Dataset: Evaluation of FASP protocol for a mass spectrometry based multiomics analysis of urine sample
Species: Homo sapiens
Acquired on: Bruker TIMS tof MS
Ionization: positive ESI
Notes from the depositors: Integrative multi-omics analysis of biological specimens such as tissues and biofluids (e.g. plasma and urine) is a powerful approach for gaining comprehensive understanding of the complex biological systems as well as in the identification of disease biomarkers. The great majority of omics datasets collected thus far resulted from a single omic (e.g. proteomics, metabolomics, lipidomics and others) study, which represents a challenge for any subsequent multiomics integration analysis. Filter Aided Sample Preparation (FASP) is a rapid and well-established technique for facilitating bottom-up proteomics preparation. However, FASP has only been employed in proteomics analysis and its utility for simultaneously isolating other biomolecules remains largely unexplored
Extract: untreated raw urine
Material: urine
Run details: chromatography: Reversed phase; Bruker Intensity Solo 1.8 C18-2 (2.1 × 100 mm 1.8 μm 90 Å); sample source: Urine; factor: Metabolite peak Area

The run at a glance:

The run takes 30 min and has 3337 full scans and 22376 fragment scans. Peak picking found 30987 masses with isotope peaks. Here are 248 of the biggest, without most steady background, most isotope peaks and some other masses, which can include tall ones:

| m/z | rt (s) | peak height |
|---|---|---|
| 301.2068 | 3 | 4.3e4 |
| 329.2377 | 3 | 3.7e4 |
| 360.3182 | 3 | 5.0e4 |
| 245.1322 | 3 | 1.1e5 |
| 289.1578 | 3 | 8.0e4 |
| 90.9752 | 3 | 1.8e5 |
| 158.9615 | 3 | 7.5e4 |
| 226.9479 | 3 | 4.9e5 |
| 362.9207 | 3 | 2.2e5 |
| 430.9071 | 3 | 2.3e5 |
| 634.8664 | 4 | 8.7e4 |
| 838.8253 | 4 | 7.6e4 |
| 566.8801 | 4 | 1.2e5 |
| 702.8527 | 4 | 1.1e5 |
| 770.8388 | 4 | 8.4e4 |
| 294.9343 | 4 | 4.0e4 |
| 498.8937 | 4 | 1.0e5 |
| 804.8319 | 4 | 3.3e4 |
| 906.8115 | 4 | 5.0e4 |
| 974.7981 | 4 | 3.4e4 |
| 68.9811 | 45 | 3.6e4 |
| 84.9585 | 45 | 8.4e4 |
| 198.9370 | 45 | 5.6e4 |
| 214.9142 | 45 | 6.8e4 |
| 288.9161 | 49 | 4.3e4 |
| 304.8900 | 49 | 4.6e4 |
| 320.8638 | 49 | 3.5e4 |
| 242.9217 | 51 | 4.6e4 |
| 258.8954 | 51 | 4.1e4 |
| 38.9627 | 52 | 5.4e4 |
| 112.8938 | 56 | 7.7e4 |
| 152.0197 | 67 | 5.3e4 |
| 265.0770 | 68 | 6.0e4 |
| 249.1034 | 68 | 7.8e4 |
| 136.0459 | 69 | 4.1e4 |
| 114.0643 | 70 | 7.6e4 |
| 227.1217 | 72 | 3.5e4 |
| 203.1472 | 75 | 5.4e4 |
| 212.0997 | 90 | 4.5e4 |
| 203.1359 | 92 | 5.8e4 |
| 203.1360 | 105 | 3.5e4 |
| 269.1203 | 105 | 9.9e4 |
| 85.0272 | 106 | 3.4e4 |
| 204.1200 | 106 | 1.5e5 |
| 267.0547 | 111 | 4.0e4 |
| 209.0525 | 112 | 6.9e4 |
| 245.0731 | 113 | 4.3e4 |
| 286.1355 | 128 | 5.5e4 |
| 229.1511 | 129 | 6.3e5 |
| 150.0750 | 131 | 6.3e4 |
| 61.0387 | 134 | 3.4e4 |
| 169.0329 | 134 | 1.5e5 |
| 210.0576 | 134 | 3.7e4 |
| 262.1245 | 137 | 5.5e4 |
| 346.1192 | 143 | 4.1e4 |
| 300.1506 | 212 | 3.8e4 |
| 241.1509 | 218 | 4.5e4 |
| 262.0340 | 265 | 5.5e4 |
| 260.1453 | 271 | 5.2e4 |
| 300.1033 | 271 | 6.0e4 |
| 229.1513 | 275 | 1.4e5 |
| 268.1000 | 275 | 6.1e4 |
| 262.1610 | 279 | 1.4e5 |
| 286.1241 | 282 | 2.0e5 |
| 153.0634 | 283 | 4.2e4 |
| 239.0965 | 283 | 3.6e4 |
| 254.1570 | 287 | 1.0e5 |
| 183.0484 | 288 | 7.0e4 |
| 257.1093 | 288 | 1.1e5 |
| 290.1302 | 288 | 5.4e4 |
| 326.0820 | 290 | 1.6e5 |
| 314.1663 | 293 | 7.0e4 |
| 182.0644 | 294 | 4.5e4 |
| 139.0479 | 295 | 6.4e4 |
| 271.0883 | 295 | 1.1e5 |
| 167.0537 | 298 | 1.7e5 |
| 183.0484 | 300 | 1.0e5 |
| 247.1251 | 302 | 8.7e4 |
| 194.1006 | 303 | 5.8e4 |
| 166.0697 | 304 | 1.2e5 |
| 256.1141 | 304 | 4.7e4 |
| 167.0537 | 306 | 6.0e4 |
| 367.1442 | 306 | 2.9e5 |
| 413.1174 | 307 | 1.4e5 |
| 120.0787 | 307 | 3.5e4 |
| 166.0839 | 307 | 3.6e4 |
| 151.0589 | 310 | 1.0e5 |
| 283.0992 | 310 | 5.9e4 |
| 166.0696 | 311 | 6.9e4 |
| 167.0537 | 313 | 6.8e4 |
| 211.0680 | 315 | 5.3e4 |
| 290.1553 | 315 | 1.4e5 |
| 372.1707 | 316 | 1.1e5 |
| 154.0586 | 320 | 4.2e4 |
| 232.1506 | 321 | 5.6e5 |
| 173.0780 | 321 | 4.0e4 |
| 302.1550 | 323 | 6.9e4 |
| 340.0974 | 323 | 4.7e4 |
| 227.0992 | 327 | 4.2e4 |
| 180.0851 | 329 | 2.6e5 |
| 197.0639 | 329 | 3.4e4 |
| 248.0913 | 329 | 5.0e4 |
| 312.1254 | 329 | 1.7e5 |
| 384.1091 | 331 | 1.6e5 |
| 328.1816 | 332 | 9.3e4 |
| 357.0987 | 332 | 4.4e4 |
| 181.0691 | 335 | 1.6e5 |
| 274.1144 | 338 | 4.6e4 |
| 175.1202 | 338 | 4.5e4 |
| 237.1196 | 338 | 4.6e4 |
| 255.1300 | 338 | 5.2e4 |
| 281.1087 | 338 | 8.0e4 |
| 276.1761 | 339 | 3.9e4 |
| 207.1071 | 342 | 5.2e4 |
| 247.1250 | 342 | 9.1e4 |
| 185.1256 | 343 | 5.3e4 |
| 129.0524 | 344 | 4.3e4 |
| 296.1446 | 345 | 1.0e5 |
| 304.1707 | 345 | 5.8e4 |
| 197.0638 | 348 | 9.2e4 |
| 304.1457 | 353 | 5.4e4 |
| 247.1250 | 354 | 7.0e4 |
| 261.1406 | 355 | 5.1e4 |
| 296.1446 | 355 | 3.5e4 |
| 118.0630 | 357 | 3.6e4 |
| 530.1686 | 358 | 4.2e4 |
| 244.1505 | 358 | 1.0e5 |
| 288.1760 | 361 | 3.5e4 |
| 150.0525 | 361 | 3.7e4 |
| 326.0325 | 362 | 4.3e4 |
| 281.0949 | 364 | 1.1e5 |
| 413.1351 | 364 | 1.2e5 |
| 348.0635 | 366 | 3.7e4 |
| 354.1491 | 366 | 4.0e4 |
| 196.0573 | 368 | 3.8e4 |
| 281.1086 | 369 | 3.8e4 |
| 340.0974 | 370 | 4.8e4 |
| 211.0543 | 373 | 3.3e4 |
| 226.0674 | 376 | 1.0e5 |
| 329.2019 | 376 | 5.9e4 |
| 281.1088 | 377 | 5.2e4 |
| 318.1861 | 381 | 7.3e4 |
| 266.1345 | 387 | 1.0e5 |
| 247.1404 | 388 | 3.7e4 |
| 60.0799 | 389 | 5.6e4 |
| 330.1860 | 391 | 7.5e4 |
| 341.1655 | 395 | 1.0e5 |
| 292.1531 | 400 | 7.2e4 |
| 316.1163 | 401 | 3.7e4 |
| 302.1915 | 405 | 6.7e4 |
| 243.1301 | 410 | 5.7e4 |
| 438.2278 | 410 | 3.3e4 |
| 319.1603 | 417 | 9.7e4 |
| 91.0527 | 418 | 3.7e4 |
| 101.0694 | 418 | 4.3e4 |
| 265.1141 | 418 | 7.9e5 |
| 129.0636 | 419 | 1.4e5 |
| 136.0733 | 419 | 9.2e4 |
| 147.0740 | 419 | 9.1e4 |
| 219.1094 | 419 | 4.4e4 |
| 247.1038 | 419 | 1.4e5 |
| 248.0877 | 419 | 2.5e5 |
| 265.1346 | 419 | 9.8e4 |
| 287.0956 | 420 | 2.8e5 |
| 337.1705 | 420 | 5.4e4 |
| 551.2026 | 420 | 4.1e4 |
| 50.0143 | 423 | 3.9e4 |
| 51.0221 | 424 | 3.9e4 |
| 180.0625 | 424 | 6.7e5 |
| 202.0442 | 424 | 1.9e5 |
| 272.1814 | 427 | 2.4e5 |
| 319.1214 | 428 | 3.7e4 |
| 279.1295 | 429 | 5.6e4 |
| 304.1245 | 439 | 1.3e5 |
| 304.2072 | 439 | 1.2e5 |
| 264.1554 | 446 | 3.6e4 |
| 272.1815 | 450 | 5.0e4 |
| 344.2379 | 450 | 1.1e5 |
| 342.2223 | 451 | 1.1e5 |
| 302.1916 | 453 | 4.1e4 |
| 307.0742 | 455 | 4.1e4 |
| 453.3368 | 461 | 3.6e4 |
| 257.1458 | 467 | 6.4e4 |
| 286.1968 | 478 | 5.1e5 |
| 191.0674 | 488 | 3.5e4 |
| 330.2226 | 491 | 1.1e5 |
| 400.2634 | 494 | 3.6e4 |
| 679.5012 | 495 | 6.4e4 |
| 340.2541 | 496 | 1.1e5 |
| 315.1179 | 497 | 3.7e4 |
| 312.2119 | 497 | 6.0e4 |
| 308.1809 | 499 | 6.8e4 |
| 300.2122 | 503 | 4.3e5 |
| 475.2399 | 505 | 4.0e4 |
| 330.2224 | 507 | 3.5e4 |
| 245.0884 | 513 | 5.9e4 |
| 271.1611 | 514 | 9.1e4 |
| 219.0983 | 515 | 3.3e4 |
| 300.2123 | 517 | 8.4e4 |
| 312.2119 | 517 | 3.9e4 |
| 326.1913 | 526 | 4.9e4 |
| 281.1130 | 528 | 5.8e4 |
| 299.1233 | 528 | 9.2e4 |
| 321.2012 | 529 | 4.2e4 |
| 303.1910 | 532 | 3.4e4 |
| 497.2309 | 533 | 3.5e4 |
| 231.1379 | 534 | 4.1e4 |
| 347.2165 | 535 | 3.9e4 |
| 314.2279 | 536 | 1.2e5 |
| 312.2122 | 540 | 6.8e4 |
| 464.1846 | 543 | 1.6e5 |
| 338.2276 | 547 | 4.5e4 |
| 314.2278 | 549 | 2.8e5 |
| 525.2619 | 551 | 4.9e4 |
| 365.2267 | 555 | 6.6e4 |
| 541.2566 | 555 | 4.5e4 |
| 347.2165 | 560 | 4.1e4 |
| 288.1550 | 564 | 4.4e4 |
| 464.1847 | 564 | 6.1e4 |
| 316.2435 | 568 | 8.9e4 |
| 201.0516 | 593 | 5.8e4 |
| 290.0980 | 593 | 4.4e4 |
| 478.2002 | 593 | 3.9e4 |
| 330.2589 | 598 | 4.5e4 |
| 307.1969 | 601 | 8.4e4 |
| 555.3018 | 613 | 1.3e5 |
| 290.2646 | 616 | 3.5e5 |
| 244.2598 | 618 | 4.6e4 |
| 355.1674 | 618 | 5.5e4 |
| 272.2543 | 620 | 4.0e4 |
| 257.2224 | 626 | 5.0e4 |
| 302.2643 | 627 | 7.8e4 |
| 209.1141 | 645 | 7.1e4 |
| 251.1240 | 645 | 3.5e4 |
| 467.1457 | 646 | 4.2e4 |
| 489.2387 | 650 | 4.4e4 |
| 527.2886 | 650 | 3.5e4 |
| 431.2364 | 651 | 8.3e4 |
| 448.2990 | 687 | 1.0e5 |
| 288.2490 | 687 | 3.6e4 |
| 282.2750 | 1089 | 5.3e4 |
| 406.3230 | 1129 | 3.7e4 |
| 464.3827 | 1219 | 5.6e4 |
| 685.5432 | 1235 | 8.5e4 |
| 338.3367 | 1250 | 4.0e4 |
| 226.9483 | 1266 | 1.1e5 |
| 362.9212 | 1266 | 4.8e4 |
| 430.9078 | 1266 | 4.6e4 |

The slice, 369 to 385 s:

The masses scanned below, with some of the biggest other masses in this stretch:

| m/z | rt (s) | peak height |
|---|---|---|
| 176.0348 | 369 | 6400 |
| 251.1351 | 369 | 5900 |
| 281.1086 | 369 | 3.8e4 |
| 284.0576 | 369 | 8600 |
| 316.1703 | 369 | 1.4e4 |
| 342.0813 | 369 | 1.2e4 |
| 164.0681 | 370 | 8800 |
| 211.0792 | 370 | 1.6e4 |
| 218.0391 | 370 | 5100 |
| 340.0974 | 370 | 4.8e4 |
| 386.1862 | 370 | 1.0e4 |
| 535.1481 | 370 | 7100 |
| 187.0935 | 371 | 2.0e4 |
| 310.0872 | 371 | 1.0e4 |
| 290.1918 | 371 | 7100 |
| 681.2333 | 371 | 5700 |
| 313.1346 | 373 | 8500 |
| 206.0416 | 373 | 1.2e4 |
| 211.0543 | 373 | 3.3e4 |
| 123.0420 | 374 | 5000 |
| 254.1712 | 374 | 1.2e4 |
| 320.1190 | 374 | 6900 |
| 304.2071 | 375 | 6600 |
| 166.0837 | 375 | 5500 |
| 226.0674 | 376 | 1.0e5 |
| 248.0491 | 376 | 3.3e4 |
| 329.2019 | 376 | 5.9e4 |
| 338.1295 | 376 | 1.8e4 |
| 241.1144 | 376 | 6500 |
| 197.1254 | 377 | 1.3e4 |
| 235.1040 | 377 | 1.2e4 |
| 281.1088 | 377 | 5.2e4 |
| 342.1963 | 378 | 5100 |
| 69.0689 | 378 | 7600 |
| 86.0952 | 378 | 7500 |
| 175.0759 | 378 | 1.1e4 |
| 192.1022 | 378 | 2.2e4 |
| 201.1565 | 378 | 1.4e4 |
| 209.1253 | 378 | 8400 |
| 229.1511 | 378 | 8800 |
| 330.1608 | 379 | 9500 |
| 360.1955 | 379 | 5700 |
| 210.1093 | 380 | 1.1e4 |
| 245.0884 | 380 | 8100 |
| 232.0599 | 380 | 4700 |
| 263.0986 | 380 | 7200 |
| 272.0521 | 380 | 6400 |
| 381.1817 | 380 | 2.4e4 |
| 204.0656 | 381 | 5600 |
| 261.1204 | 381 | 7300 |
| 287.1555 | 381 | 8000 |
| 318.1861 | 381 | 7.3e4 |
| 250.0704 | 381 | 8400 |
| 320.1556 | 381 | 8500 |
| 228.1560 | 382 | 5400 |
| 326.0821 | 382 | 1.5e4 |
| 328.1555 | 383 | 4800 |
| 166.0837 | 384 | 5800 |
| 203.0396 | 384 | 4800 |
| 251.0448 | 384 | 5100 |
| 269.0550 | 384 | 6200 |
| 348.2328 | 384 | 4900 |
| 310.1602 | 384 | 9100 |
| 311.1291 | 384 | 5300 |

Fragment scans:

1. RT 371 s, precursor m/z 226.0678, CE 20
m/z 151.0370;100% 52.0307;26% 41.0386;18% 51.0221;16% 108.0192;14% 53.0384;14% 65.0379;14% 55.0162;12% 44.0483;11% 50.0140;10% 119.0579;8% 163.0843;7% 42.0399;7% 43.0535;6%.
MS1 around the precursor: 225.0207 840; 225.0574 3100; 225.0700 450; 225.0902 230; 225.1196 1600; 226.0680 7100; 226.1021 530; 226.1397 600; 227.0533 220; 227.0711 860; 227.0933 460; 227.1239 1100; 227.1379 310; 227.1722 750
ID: Ion C10H12NO5+, likely [M+H]+ of C10H11NO5; structure open. Class: Carboxylic acids and derivatives.
Structure candidates for C10H11NO5 [M+H]+, most likely first:
  3-Methoxy-4-hydroxyhippuric acid, COc1cc(C(=O)NCC(=O)O)ccc1O: 45%
  CNC(=O)OCC1=CC(=O)C=C(OC)C1=O: 4%
  COc1ccc(C(=O)NCC(=O)O)cc1O: 3%
  other: 48%
Peaks:
  41.0386 C3H5+
  43.0535 C3H7+
  44.0483 C2H6N+
  51.0221 C4H3+
  53.0384 C4H5+
  55.0162 C3H3O+
  65.0379 C5H5+
  151.0370 C8H7O3+

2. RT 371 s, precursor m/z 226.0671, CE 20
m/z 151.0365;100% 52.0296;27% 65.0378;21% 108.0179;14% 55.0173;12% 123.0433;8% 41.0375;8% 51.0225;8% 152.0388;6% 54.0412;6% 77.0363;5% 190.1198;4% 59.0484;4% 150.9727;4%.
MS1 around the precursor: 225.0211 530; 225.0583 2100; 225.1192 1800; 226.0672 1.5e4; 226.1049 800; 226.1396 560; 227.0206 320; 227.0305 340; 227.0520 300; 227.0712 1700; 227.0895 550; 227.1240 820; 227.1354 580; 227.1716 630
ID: The ion is C10H12NO5+. Class: Carboxylic acids and derivatives.
Peaks:
  41.0375 C3H5+
  51.0225 C4H3+
  55.0173 C3H3O+
  65.0378 C5H5+
  77.0363 C6H5+
  123.0433 C7H7O2+
  151.0365 C8H7O3+

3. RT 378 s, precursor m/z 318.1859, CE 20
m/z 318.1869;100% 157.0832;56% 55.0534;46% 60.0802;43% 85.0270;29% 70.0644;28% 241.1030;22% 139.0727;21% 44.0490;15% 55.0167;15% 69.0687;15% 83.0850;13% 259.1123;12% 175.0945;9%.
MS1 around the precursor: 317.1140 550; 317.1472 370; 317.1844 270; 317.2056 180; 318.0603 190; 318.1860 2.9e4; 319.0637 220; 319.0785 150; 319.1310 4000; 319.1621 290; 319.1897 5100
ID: Probably CAR 8:1;O2, C15H27NO6, as [M+H]+.
Peaks:
  44.0490 C2H6N+
  55.0167 C3H3O+
  55.0534 C4H7+
  60.0802 C3H10N+
  69.0687 C5H9+
  70.0644 C4H8N+
  83.0850 C6H11+
  85.0270 C4H5O2+
  139.0727 C8H11O2+
  157.0832 C8H13O3+
  175.0945 C8H15O4+
  241.1030 C12H17O5+
  318.1869 C15H28NO6+ (precursor)

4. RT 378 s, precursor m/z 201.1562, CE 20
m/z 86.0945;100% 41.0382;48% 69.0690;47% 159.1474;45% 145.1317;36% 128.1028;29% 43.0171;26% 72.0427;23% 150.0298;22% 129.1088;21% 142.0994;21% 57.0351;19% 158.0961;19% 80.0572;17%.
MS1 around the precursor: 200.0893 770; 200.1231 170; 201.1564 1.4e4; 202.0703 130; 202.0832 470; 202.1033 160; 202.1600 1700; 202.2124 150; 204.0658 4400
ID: Ion C10H21N2O2+, likely [M+H]+ of C10H20N2O2; structure open. Class: Carboxylic acids and derivatives. A better scan would help confirm this.
Structure candidates for C10H20N2O2 [M+H]+, most likely first:
  CCC(=O)NCCCCCNC(C)=O (in silico): 19%
  other: 81%
Peaks:
  41.0382 C3H5+
  43.0171 C2H3O+
  69.0690 C5H9+
  72.0427 C3H6NO+
  86.0945 C5H12N+
  145.1317 C7H17N2O+
  159.1474 C8H19N2O+

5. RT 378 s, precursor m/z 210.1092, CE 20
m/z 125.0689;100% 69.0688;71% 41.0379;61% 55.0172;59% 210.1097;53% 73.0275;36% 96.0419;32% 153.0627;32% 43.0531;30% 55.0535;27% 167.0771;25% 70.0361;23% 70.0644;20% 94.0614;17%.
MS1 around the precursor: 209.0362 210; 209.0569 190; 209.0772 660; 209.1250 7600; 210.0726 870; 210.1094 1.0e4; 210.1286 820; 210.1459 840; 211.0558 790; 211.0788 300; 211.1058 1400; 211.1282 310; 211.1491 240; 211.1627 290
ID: The ion is C11H16NO3+. A better scan would help confirm this.
Peaks:
  41.0379 C3H5+
  43.0531 C3H7+
  55.0172 C3H3O+
  55.0535 C4H7+
  69.0688 C5H9+
  70.0644 C4H8N+
  73.0275 C3H5O2+
  210.1097 C11H16NO3+ (precursor)

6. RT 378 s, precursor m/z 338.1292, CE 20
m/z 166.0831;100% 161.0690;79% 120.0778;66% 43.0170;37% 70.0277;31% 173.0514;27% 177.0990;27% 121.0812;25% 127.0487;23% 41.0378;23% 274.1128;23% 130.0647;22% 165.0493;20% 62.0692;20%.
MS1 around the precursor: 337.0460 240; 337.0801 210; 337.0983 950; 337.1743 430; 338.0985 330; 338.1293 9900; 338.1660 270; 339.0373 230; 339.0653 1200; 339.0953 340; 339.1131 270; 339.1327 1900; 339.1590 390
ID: Ion formula probably C15H20N3O6+. A better scan would help confirm this.
Structure candidates for C15H19N3O6 [M+H]+, most likely first:
  Asp-Gly-Phe, NC(CC(=O)O)C(=O)NCC(=O)NC(Cc1ccccc1)C(=O)O: 12%
  Gly-Asp-Phe, NCC(=O)NC(CC(=O)O)C(=O)NC(Cc1ccccc1)C(=O)O: 5%
  other: 83%
Peaks:
  41.0378 C3H5+
  43.0170 C2H3O+
  70.0277 C3H4NO+
  127.0487 C5H7N2O2+
  130.0647 C9H8N+
  161.0690 C9H9N2O+
  165.0493 C4H9N2O5+

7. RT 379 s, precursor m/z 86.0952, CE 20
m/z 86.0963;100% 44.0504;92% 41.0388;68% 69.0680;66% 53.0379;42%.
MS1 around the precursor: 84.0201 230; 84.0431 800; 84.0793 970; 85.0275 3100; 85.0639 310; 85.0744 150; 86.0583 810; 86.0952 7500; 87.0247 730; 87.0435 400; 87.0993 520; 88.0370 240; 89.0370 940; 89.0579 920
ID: Ion C5H12N+, likely [M+H]+ of C5H11N; structure open.
Structure candidates for C5H11N [M+H]+, most likely first:
  Piperidine, C1CCNCC1: 16%
  2-Methylpyrrolidine, CC1CCCN1: 8%
  other: 76%
Peaks:
  41.0388 C3H5+
  44.0504 C2H6N+
  69.0680 C5H9+
  86.0963 C5H12N+ (precursor)

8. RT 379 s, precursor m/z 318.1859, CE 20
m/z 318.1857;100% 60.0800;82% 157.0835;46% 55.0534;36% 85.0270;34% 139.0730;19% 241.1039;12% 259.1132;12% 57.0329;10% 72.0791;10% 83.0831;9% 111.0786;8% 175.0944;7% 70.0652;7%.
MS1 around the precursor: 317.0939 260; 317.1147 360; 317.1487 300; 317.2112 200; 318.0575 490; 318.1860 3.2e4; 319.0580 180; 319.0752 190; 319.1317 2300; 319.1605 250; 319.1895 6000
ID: Probably CAR 8:1;O2, C15H27NO6, as [M+H]+.
Peaks:
  55.0534 C4H7+
  57.0329 C3H5O+
  60.0800 C3H10N+
  70.0652 C4H8N+
  72.0791 C4H10N+
  85.0270 C4H5O2+
  111.0786 C7H11O+
  139.0730 C8H11O2+
  157.0835 C8H13O3+
  175.0944 C8H15O4+
  241.1039 C12H17O5+
  259.1132 C12H19O6+
  318.1857 C15H28NO6+ (precursor)

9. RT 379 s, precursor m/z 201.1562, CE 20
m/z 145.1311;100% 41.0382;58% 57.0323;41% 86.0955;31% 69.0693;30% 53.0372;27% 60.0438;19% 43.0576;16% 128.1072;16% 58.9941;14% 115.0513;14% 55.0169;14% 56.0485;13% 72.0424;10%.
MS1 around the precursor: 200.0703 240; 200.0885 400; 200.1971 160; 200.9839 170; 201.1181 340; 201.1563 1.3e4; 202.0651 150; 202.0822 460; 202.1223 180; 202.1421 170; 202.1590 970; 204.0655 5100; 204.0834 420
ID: Ion C10H21N2O2+, likely [M+H]+ of C10H20N2O2; structure open. Class: Carboxylic acids and derivatives. A better scan would help confirm this.
Structure candidates for C10H20N2O2 [M+H]+, most likely first:
  CCC(=O)NCCCCCNC(C)=O (in silico): 19%
  other: 81%
Peaks:
  41.0382 C3H5+
  53.0372 C4H5+
  55.0169 C3H3O+
  56.0485 C3H6N+
  57.0323 C3H5O+
  60.0438 C2H6NO+
  69.0693 C5H9+
  72.0424 C3H6NO+
  86.0955 C5H12N+
  115.0513 C4H7N2O2+
  128.1072 C7H14NO+
  145.1311 C7H17N2O+

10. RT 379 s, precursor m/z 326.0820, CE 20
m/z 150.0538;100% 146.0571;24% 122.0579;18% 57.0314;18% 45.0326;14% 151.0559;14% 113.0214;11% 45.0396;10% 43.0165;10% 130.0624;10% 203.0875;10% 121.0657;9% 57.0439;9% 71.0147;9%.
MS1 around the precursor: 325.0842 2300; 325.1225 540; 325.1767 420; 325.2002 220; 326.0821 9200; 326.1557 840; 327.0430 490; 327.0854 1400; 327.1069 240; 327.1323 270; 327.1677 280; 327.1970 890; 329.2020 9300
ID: Ion formula probably C14H16NO8+. A better scan would help confirm this.
Peaks:
  43.0165 C2H3O+
  45.0326 C2H5O+
  57.0314 C3H5O+
  113.0214 C5H5O3+
  121.0657 C8H9O+
  122.0579 C7H8NO+
  150.0538 C8H8NO2+

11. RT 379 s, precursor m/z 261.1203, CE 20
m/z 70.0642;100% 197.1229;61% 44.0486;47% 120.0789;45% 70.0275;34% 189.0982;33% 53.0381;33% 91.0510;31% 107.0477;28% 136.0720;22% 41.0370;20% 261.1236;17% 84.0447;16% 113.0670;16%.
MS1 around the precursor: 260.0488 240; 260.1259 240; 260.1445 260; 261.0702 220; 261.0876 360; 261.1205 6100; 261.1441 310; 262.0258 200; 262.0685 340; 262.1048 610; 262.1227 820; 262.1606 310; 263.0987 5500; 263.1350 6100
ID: [M+H]+ of C14H16N2O3; a weak lead is cyclo(tyrosyl-prolyl), O=C1NC(Cc2ccc(O)cc2)C(=O)N2CCCC12 or something close to it.
Peaks:
  41.0370 C3H5+
  44.0486 C2H6N+
  53.0381 C4H5+
  70.0275 C3H4NO+
  70.0642 C4H8N+
  84.0447 C4H6NO+
  91.0510 C2H7N2O2+
  107.0477 C7H7O+
  120.0789 C8H10N+
  261.1236 C14H17N2O3+ (precursor)

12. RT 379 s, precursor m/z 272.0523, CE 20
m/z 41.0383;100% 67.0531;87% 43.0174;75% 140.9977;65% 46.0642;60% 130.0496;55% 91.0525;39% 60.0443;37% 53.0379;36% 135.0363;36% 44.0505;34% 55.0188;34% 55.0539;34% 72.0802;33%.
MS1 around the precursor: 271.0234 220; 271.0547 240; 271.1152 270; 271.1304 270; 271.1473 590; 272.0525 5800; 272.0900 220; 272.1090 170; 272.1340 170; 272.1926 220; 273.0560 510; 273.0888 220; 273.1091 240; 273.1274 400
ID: Fragments with one fitting formula: 72.0802 C4H10N+, 60.0443 C2H6NO+, 55.0539 C4H7+, 55.0188 C3H3O+, 46.0642 C2H8N+, 44.0505 C2H6N+, 43.0174 C2H3O+, 41.0383 C3H5+.

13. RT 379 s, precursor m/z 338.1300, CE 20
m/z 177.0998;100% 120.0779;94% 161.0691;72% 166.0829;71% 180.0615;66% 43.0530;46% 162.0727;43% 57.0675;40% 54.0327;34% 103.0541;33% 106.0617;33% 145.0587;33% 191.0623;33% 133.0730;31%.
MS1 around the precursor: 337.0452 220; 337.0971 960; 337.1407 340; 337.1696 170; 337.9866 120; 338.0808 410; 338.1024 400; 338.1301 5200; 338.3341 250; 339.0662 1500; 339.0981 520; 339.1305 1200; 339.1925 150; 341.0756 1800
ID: Ion formula probably C15H20N3O6+. A better scan would help confirm this.
Structure candidates for C15H19N3O6 [M+H]+, most likely first:
  Asp-Gly-Phe, NC(CC(=O)O)C(=O)NCC(=O)NC(Cc1ccccc1)C(=O)O: 13%
  Gly-Asp-Phe, NCC(=O)NC(CC(=O)O)C(=O)NC(Cc1ccccc1)C(=O)O: 6%
  other: 81%
Peaks:
  43.0530 C3H7+
  54.0327 C3H4N+
  103.0541 C8H7+
  145.0587 C5H9N2O3+
  161.0691 C9H9N2O+
  177.0998 C10H13N2O+
  180.0615 C4H10N3O5+

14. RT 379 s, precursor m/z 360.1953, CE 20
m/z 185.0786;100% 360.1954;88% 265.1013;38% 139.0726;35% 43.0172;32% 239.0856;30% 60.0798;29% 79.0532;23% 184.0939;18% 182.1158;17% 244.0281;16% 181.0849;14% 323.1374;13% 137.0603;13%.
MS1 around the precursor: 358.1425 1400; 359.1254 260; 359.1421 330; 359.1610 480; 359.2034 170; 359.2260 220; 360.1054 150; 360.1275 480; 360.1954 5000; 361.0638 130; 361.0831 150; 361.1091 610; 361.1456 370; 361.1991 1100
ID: Ion formula probably C17H30NO7+. A better scan would help confirm this.
Peaks:
  43.0172 C2H3O+
  60.0798 C3H10N+
  79.0532 C6H7+
  137.0603 C8H9O2+
  181.0849 C10H13O3+
  182.1158 C10H16NO2+
  184.0939 C9H14NO3+
  185.0786 C9H13O4+

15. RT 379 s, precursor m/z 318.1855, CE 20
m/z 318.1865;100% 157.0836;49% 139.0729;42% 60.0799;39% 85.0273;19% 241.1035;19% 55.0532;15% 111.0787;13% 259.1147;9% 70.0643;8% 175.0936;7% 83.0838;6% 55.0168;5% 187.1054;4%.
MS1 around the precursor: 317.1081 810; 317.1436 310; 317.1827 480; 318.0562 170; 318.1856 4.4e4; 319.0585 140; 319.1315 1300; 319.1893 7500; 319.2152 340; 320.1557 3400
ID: Probably CAR 8:1;O2, C15H27NO6, as [M+H]+.
Peaks:
  55.0168 C3H3O+
  55.0532 C4H7+
  60.0799 C3H10N+
  70.0643 C4H8N+
  83.0838 C6H11+
  85.0273 C4H5O2+
  111.0787 C7H11O+
  139.0729 C8H11O2+
  157.0836 C8H13O3+
  175.0936 C8H15O4+
  241.1035 C12H17O5+
  259.1147 C12H19O6+
  318.1865 C15H28NO6+ (precursor)

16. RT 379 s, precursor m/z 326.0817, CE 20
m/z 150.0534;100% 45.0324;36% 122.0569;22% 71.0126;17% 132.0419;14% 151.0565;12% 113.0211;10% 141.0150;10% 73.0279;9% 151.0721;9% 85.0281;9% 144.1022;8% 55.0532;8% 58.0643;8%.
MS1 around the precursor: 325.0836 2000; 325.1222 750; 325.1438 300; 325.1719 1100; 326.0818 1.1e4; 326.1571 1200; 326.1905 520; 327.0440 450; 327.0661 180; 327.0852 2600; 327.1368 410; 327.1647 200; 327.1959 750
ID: Ion formula probably C14H16NO8+. A better scan would help confirm this.
Peaks:
  45.0324 C2H5O+
  55.0532 C4H7+
  58.0643 C3H8N+
  71.0126 C3H3O2+
  73.0279 C3H5O2+
  85.0281 C4H5O2+
  113.0211 C5H5O3+
  132.0419 C8H6NO+
  150.0534 C8H8NO2+

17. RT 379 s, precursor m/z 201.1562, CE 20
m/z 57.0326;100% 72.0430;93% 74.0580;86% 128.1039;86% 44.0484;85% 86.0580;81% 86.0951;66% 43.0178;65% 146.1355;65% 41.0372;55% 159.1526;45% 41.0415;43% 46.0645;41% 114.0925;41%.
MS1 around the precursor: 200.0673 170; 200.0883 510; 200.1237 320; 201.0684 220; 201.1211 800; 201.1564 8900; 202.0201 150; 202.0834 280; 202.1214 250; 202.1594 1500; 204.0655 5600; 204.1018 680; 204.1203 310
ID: Ion C10H21N2O2+, likely [M+H]+ of C10H20N2O2; structure open. Class: Carboxylic acids and derivatives. A better scan would help confirm this.
Structure candidates for C10H20N2O2 [M+H]+, most likely first:
  CCC(=O)NCCCCCNC(C)=O (in silico): 17%
  other: 83%
Peaks:
  41.0372 C3H5+
  43.0178 C2H3O+
  44.0484 C2H6N+
  46.0645 C2H8N+
  57.0326 C3H5O+
  72.0430 C3H6NO+
  74.0580 C3H8NO+
  86.0580 C4H8NO+
  86.0951 C5H12N+
  114.0925 C6H12NO+

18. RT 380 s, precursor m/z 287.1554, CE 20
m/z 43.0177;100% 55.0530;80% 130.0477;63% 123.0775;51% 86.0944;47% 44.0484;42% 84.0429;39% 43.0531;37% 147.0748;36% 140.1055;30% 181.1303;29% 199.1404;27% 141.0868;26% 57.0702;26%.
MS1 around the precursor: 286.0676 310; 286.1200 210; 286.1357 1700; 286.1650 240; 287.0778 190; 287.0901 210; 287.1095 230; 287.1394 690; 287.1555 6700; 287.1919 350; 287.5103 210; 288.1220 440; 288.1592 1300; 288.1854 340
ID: Fragments with one fitting formula: 86.0944 C5H12N+, 57.0702 C4H9+, 55.0530 C4H7+, 44.0484 C2H6N+, 43.0531 C3H7+, 43.0177 C2H3O+.

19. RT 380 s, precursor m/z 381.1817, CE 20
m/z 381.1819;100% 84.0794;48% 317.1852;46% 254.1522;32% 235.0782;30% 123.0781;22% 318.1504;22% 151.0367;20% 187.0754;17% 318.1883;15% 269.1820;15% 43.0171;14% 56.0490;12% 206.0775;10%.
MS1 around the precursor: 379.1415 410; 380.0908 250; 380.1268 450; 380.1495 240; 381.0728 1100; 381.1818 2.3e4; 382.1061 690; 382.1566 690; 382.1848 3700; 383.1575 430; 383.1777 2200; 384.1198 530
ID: Fragments with one fitting formula: 84.0794 C5H10N+, 56.0490 C3H6N+, 43.0171 C2H3O+. Candidate ion formulas, none certain: C19H29N2O4S+, score 0.27.

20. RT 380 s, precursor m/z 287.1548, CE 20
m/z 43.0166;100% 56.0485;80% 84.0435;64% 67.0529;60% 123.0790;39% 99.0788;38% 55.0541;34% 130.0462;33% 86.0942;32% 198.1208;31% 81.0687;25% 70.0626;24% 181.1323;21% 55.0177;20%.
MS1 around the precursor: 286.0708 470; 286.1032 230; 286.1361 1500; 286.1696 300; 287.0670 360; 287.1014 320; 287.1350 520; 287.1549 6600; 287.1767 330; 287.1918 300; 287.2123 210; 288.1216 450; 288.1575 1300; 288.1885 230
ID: Fragments with one fitting formula: 86.0942 C5H12N+, 56.0485 C3H6N+, 55.0541 C4H7+, 55.0177 C3H3O+, 43.0166 C2H3O+.

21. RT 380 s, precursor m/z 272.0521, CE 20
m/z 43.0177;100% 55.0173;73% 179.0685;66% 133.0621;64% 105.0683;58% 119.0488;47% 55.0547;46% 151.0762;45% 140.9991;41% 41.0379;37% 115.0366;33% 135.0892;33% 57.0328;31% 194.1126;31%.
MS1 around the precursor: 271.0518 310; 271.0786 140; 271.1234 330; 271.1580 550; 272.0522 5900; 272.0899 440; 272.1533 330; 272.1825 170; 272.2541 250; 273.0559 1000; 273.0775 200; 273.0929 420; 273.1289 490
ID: Fragments with one fitting formula: 57.0328 C3H5O+, 55.0547 C4H7+, 55.0173 C3H3O+, 43.0177 C2H3O+, 41.0379 C3H5+. Candidate ion formulas, none certain: C9H15NNaO5S+, score 0.11.

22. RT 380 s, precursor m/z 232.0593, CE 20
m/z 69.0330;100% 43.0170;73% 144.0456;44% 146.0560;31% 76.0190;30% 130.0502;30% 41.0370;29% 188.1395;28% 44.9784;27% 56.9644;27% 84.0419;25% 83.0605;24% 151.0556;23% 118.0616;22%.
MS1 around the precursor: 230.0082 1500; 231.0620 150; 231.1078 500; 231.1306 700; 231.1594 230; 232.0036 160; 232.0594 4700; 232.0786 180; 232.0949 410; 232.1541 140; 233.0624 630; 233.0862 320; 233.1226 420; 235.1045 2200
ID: Fragments with one fitting formula: 83.0605 C4H7N2+, 43.0170 C2H3O+, 41.0370 C3H5+.

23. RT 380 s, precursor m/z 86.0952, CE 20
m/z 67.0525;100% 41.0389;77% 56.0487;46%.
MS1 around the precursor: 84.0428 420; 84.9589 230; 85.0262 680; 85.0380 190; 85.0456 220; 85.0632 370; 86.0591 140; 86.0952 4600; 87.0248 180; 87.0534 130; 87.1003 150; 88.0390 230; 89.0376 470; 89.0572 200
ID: Ion formula probably C5H12N+.
Peaks:
  41.0389 C3H5+
  56.0487 C3H6N+

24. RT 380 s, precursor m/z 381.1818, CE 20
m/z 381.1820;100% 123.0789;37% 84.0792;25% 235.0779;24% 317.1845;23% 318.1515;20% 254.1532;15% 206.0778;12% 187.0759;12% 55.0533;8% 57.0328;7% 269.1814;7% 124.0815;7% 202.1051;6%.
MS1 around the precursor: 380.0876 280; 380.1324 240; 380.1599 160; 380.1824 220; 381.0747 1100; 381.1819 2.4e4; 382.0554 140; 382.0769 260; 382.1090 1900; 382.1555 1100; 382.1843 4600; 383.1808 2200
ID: Fragments with one fitting formula: 84.0792 C5H10N+, 57.0328 C3H5O+, 55.0533 C4H7+. Candidate ion formulas, none certain: C19H29N2O4S+, score 0.32.

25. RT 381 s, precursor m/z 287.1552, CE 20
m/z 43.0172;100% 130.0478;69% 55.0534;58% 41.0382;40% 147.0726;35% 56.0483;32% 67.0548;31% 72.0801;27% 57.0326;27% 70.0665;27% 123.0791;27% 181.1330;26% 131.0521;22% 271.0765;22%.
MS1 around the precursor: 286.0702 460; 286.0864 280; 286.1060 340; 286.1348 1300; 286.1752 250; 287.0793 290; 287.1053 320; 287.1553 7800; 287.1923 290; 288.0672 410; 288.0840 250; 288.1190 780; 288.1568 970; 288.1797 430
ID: Fragments with one fitting formula: 72.0801 C4H10N+, 70.0665 C4H8N+, 67.0548 C5H7+, 57.0326 C3H5O+, 56.0483 C3H6N+, 55.0534 C4H7+, 43.0172 C2H3O+, 41.0382 C3H5+.

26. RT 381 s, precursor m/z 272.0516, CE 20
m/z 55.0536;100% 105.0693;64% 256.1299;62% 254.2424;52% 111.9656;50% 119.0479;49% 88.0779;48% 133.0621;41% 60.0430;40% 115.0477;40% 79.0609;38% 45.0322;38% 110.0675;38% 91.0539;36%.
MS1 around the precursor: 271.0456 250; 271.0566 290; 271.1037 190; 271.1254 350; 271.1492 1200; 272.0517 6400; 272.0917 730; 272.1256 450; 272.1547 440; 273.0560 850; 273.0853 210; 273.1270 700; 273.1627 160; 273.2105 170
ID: Fragments with one fitting formula: 115.0477 C4H7N2O2+, 60.0430 C2H6NO+, 55.0536 C4H7+, 45.0322 C2H5O+.

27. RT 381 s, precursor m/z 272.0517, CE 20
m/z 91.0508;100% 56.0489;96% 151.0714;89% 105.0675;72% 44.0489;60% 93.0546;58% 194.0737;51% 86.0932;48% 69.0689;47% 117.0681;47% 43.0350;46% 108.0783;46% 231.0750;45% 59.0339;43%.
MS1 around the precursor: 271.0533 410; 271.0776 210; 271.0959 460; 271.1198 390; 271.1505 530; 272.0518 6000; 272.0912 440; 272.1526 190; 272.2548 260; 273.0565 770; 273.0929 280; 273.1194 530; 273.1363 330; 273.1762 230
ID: Fragments with one fitting formula: 69.0689 C5H9+, 56.0489 C3H6N+, 44.0489 C2H6N+. Candidate ion formulas, none certain: C9H15NNaO5S+, score 0.17.

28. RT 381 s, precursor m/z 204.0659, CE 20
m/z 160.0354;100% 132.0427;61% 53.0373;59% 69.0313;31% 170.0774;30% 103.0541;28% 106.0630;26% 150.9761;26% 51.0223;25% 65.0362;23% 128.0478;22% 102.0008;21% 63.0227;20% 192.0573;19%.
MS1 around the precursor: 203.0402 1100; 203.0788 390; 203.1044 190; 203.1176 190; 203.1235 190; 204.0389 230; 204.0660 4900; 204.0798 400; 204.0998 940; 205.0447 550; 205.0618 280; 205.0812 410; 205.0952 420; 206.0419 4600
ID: Neutral losses: H2S to 170.0774.

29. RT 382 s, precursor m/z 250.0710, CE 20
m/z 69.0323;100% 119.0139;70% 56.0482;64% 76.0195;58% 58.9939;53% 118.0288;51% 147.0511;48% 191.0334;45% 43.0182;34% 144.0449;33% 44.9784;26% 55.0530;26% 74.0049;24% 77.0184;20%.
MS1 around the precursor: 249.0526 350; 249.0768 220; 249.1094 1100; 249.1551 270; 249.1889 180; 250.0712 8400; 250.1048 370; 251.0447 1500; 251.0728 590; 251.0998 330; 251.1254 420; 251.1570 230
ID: Neutral losses: C5H8O4 to 118.0288. Fragments with one fitting formula: 56.0482 C3H6N+, 55.0530 C4H7+, 43.0182 C2H3O+. Candidate ion formulas, none certain: C9H16NO5S+, score 0.12.

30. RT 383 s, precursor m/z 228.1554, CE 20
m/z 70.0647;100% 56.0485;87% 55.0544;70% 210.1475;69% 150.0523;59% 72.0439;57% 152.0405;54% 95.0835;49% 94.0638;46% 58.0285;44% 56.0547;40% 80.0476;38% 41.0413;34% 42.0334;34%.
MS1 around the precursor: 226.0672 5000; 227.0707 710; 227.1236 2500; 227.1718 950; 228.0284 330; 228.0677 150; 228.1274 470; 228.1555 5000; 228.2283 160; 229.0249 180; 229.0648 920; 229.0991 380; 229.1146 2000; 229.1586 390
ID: Ion formula probably C12H22NO3+. A better scan would help confirm this.
Peaks:
  42.0334 C2H4N+
  55.0544 C4H7+
  56.0485 C3H6N+
  58.0285 C2H4NO+
  70.0647 C4H8N+
  72.0439 C3H6NO+
  80.0476 C5H6N+
  94.0638 C6H8N+
  95.0835 C7H11+
  210.1475 C12H20NO2+

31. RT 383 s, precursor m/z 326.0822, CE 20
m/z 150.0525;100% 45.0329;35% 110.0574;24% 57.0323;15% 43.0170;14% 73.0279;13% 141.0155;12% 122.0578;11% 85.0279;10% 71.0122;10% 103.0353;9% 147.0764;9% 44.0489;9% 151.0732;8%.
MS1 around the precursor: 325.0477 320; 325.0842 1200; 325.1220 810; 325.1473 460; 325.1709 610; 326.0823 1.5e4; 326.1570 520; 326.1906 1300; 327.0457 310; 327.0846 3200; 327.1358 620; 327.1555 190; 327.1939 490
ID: Ion formula probably C14H16NO8+. A better scan would help confirm this.
Peaks:
  43.0170 C2H3O+
  44.0489 C2H6N+
  45.0329 C2H5O+
  57.0323 C3H5O+
  71.0122 C3H3O2+
  73.0279 C3H5O2+
  85.0279 C4H5O2+
  122.0578 C7H8NO+
  150.0525 C8H8NO2+
  151.0732 C9H11O2+

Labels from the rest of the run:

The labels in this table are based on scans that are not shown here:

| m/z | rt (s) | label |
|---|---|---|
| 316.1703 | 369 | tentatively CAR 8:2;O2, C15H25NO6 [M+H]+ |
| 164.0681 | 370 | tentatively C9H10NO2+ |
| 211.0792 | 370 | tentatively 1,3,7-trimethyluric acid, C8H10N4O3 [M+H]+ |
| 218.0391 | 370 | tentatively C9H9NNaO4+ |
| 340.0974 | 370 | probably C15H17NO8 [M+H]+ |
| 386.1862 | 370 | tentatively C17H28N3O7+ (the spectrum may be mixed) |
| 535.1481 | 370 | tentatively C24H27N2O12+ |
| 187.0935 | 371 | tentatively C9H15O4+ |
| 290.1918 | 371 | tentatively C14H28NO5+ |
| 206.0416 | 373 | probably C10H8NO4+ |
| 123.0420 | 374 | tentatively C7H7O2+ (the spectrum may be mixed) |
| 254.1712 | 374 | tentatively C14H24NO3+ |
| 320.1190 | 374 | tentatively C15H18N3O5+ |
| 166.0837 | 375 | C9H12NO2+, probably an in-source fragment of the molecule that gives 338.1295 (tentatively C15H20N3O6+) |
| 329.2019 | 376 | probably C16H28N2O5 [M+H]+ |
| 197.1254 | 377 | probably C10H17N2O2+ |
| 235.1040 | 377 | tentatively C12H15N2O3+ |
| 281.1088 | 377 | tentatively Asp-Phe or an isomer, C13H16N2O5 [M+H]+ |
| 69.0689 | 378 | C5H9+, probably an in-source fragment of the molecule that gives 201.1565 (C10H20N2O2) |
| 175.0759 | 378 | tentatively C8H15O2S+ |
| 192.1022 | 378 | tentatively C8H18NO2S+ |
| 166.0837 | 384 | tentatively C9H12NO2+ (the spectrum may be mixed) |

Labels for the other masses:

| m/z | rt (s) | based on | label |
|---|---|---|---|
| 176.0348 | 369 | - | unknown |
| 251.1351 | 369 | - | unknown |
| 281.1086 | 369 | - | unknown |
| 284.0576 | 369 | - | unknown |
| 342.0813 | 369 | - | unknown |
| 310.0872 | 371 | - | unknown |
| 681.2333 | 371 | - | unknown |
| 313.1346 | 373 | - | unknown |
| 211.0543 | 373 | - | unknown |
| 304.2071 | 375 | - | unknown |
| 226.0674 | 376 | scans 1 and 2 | probably C10H11NO5 [M+H]+ |
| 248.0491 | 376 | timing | probably [M+Na]+ of the molecule that gives 226.0674 (C10H11NO5) |
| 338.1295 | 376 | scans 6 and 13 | tentatively C15H20N3O6+ |
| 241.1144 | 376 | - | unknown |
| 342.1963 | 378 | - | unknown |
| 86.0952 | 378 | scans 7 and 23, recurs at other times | probably C5H11N [M+H]+ (perhaps background, or a peak's tail) |
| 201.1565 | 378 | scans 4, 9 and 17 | probably C10H20N2O2 [M+H]+ |
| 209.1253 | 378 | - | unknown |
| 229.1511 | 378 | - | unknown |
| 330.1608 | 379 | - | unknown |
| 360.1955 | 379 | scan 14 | tentatively C17H30NO7+ |
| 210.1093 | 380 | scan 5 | probably C11H16NO3+ |
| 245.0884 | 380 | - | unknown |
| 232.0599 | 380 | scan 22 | unknown |
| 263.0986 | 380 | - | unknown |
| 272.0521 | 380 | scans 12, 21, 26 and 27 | unknown |
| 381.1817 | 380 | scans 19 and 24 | unknown |
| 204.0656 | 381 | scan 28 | unknown |
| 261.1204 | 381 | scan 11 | tentatively cyclo(tyrosyl-prolyl) or an isomer, C14H16N2O3 [M+H]+ |
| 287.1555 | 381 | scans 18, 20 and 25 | unknown |
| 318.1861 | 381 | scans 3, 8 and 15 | likely CAR 8:1;O2, C15H27NO6 [M+H]+ |
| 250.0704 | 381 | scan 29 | unknown |
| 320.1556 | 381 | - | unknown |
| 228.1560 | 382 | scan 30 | tentatively C12H22NO3+ |
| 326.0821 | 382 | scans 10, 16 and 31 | tentatively C14H16NO8+ |
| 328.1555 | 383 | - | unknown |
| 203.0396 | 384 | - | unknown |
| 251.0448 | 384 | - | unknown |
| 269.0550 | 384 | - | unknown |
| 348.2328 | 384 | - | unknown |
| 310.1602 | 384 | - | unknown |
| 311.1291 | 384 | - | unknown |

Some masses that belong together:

- At 376 s, 2 masses probably come from one molecule, C10H11NO5: 226.0674 [M+H]+ and 248.0491 [M+Na]+.
- At 378 s, 2 masses probably come from one molecule, C10H20N2O2: 201.1565 [M+H]+ and 69.0689 fragment.